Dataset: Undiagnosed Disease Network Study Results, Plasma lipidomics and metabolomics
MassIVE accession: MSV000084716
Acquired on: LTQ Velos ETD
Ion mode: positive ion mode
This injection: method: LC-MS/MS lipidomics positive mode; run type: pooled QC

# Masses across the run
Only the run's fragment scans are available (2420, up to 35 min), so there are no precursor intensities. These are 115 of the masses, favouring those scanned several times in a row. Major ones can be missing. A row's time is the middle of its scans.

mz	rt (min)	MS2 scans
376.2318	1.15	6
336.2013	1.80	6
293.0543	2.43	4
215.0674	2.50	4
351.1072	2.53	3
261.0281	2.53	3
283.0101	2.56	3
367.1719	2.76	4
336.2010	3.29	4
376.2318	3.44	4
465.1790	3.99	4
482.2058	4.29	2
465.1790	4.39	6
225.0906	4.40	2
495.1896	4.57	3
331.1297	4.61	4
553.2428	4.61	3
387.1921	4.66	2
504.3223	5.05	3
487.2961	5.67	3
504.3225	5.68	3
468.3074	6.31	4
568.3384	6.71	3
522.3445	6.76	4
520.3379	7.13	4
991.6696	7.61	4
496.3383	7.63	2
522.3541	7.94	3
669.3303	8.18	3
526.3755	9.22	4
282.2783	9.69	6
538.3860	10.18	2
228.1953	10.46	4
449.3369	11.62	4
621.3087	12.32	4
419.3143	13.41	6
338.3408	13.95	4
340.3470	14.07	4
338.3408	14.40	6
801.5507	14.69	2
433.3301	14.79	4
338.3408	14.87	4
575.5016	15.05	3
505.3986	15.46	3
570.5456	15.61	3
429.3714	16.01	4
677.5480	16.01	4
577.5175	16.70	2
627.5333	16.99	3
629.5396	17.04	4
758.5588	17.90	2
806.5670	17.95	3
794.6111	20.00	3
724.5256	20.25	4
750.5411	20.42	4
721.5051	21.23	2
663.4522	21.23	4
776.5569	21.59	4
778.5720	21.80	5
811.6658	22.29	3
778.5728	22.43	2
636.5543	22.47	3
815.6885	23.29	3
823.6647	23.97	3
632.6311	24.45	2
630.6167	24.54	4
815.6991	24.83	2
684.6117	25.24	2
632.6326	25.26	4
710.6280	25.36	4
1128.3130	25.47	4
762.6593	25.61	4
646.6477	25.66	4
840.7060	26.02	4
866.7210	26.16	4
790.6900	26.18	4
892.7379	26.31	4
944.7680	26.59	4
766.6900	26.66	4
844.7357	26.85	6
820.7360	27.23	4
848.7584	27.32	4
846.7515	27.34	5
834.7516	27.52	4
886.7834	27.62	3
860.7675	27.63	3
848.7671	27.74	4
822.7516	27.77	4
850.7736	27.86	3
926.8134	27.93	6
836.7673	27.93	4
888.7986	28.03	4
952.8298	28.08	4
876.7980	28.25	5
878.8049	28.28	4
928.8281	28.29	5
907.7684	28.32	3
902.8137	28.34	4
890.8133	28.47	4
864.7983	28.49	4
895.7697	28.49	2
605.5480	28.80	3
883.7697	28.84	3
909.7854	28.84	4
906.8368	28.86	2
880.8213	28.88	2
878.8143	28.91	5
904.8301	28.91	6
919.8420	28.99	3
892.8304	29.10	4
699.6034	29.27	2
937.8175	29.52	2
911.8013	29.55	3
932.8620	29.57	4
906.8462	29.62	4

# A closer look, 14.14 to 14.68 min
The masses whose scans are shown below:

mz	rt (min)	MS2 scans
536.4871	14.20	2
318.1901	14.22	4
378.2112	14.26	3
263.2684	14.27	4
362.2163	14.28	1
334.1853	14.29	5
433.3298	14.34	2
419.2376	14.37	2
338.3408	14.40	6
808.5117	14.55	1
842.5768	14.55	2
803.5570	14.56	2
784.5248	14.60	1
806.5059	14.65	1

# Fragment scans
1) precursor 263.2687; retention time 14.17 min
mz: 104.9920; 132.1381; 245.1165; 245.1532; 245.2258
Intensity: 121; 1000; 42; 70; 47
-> Best ion formula, uncertain: C14H35N2O2+. Confidence 0.74.
Peak assignments: 132.1381: C7H18NO+ (loss of C7H17NO)

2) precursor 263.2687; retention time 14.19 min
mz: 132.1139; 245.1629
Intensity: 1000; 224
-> Best ion formula, uncertain: C14H35N2O2+. This scan alone may not settle the call. Confidence 0.73.

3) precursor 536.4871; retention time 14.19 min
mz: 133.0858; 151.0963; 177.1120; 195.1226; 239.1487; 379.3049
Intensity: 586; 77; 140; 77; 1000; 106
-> Low-mass fragments fit 151.0963 C6H15O4+, 133.0858 C6H13O3+. Often a marker: 133.0858 (polyethylene glycol unit); isomers are possible.

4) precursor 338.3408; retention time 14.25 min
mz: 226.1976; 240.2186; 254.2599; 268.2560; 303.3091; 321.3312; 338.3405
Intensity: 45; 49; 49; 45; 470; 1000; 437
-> The ion is C22H44NO+. This scan alone may not settle the call. Some main peaks are unassigned, so the spectrum may be mixed.

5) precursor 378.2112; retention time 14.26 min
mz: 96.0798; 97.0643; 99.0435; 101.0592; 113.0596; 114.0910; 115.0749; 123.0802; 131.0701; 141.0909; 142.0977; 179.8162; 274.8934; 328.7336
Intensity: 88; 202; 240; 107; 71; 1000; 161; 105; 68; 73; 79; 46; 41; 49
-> Best ion formula, uncertain: C17H32NO8+. Confidence 0.64.
Peak assignments: 96.0798: C6H10N+; 97.0643: C6H9O+; 99.0435: C5H7O2+; 101.0592: C5H9O2+; 113.0596: C6H9O2+; 114.0910: C6H12NO+; 115.0749: C6H11O2+; 123.0802: C8H11O+; 131.0701: C6H11O3+; 141.0909: C8H13O2+

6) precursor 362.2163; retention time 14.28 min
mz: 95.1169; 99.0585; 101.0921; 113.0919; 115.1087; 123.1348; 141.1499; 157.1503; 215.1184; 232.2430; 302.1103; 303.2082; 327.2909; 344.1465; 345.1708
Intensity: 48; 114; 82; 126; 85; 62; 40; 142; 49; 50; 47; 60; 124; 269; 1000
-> The ion is C17H32NO7+. This scan alone may not settle the call.

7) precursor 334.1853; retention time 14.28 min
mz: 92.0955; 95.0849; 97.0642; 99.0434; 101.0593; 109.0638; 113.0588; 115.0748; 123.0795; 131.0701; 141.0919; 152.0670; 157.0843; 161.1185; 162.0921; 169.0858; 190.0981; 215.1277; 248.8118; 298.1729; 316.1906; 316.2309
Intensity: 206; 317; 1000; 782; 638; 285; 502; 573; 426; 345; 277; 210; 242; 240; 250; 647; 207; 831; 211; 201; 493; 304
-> Low-mass fragments fit 131.0701 C6H11O3+, 101.0593 C5H9O2+, 95.0849 C7H11+. Tentative formulas, best first: C15H28NO7+, score 0.46.

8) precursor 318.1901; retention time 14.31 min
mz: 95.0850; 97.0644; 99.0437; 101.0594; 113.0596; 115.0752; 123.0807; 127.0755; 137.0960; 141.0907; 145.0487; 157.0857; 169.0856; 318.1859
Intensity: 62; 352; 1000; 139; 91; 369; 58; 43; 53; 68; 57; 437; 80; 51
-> Ion C15H28NO6+, likely [M+NH4]+ of C15H24O6; structure open. Confidence 0.87.
Chance of each structure for C15H24O6 [M+NH4]+: CC=COC1C(C2COC(C)(C)O2)OC2OC(C)(C)OC21: 11%; other: 89%
Peak assignments: 95.0850: C7H11+; 97.0644: C6H9O+; 99.0437: C5H7O2+; 101.0594: C5H9O2+; 113.0596: C6H9O2+; 115.0752: C6H11O2+; 123.0807: C8H11O+ (loss of C7H17NO5); 127.0755: C7H11O2+ (loss of C8H17NO4); 137.0960: C9H13O+ (loss of C6H15NO5); 141.0907: C8H13O2+ (loss of C7H15NO4); 145.0487: C6H9O4+ (loss of C9H19NO2); 157.0857: C8H13O3+ (loss of C7H15NO3); 169.0856: C9H13O3+ (loss of C6H15NO3)

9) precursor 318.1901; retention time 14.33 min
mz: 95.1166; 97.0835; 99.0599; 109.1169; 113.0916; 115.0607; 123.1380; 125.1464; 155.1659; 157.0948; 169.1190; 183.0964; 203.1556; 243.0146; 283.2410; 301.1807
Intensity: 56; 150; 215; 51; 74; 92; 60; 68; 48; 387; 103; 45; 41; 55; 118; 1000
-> The ion is C15H28NO6+. This scan alone may not settle the call. Some main peaks are unassigned, so the spectrum may be mixed.

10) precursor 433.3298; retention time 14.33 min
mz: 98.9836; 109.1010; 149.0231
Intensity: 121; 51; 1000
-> Best ion formula, uncertain: C27H45O4+. Confidence 0.87.
Peak assignments: 109.1010: C8H13+; 149.0231: C8H5O3+

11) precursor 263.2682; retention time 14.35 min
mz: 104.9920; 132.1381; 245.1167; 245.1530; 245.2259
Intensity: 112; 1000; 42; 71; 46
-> Best ion formula, uncertain: C14H35N2O2+. Confidence 0.74.
Peak assignments: 132.1381: C7H18NO+ (loss of C7H17NO)

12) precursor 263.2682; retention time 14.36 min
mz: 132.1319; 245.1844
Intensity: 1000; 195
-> Best ion formula, uncertain: C14H35N2O2+. This scan alone may not settle the call. Some main peaks are unassigned, so the spectrum may be mixed.

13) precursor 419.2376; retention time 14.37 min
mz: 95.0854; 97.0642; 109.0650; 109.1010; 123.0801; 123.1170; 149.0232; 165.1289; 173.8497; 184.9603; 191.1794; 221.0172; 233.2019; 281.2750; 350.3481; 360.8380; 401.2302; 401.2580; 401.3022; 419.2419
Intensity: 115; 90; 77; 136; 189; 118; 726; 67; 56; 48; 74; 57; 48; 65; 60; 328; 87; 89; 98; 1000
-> Best ion formula, uncertain: C22H36NaO6+. This scan alone may not settle the call. Confidence 0.69.
Peak assignments: 95.0854: C7H11+; 97.0642: C6H9O+; 109.0650: C7H9O+; 109.1010: C8H13+; 123.0801: C8H11O+; 123.1170: C9H15+; 149.0232: C8H5O3+; 191.1794: C14H23+; 401.2302: C22H34NaO5+ (loss of H2O); 419.2419: C22H36NaO6+ (precursor)

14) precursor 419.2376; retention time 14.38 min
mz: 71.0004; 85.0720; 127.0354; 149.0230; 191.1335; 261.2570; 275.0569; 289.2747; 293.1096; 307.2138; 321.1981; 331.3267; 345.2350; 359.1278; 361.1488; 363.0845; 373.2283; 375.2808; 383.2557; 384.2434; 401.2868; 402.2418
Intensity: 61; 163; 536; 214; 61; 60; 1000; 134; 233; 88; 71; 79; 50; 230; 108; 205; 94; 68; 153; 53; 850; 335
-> Best ion formula, uncertain: C22H36NaO6+. This scan alone may not settle the call.

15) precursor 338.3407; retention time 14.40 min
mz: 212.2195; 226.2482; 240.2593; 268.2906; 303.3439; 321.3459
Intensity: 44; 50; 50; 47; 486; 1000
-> Best ion formula, uncertain: C22H44NO+. This scan alone may not settle the call. Some main peaks are unassigned, so the spectrum may be mixed.

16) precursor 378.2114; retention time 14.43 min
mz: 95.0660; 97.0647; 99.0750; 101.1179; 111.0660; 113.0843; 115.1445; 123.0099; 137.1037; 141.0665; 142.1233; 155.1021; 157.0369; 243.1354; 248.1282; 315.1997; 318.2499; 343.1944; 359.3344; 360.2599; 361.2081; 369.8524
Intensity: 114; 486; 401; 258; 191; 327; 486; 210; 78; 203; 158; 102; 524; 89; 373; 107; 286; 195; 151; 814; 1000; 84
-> Low-mass fragments fit 111.0660 C4H7N4+, 97.0647 C6H9O+.

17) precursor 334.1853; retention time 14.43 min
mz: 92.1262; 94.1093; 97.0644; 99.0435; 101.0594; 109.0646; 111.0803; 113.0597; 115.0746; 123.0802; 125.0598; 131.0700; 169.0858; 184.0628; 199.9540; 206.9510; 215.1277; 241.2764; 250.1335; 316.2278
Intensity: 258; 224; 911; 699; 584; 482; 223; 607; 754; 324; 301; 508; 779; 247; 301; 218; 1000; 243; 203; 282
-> Tentative formulas, best first: C15H28NO7+, score 0.65. Under C15H28NO7+: fragments: 215.1277 C11H19O4+, 169.0858 C9H13O3+, 131.0700 C6H11O3+, 125.0598 C7H9O2+, 123.0802 C8H11O+, 115.0746 C6H11O2+, 113.0597 C6H9O2+, 111.0803 C7H11O+, 109.0646 C7H9O+, 101.0594 C5H9O2+, 99.0435 C5H7O2+, 97.0644 C6H9O+.

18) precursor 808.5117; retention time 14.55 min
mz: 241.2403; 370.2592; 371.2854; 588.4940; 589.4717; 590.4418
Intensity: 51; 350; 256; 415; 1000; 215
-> Best ion formula, uncertain: C48H69N3NaO6+. The selected precursor is its M+2 isotope peak. Confidence 0.68.

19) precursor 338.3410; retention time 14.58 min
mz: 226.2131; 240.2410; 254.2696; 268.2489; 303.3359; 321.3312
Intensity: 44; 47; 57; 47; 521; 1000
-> The ion is C22H44NO+. This scan alone may not settle the call. Some main peaks are unassigned, so the spectrum may be mixed.

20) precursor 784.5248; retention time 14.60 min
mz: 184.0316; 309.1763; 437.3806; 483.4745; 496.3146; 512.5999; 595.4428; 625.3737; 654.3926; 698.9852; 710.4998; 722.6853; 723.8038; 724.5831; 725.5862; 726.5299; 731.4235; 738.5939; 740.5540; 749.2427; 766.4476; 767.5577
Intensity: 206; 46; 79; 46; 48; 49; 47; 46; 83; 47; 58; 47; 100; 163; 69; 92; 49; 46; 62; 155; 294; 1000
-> Best ion formula, uncertain: C46H75NO7P+. This scan alone may not settle the call. Some main peaks are unassigned, so the spectrum may be mixed.

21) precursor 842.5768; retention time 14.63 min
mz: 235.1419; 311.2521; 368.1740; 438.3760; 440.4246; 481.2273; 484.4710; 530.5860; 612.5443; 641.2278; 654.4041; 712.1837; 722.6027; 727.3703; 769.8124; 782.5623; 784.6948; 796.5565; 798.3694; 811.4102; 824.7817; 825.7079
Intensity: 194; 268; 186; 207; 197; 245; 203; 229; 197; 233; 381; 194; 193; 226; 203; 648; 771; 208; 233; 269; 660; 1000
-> Best ion formula, uncertain: C50H76N5O6+. This ion alone may not settle the call.

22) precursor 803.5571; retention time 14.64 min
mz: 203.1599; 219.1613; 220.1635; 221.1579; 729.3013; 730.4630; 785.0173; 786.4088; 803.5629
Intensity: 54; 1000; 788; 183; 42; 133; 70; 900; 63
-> Best ion formula, uncertain: C48H73N4O6+. The selected precursor is its M+2 isotope peak.

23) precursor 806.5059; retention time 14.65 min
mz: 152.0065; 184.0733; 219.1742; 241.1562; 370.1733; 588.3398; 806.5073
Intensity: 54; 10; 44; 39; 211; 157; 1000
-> [M+Na]+ of C48H69N3O6; a weak lead is CC(C)Cc1cc(Cn2c(=O)n(Cc3cc(CC(C)C)c(O)c(C(C)(C)C)c3)c(=O)n(Cc3cc(CC(C)C)c(O)c(C(C)(C)C)c3)c2=O)cc(C(C)(C)C)c1O or something close to it. Confidence 0.51.
Peak assignments: 152.0065: C3H3N3NaO3+; 219.1742: C15H23O+; 241.1562: C15H22NaO+; 370.1733: C18H25N3NaO4+; 806.5073: C48H69N3NaO6+ (precursor)

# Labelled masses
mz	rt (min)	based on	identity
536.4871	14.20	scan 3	unknown
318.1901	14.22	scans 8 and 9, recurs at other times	probably C15H24O6 [M+NH4]+ (perhaps background, or a peak's tail)
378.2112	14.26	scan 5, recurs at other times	tentatively C17H32NO8+ (perhaps background, or a peak's tail)
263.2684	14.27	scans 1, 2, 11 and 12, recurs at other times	tentatively C14H35N2O2+ (perhaps background, or a peak's tail)
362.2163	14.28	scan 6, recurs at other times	probably C17H32NO7+ (perhaps background, or a peak's tail)
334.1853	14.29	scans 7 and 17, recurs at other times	unknown (perhaps background, or a peak's tail)
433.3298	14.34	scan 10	tentatively C27H45O4+
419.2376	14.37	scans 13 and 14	tentatively C22H36NaO6+
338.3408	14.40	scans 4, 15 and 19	probably C22H44NO+ (the spectrum may be mixed)
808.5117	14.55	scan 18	perhaps an isotope peak of C48H69N3NaO6+
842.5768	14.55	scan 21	tentatively C50H76N5O6+
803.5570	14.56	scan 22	perhaps an isotope peak of C48H73N4O6+
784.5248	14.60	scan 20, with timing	tentatively C46H75NO7P+ (the spectrum may be mixed), though it may just be [M+H]+ of the molecule that gives 806.5059 (C48H69N3O6), usually a lab contaminant
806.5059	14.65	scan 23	tentatively CC(C)Cc1cc(Cn2c(=O)n(Cc3cc(CC(C)C)c(O)c(C(C)(C)C)c3)c(=O)n(Cc3cc(CC(C)C)c(O)c(C(C)(C)C)c3)c2=O)cc(C(C)(C)C)c1O or an isomer, C48H69N3O6 [M+Na]+, usually a lab contaminant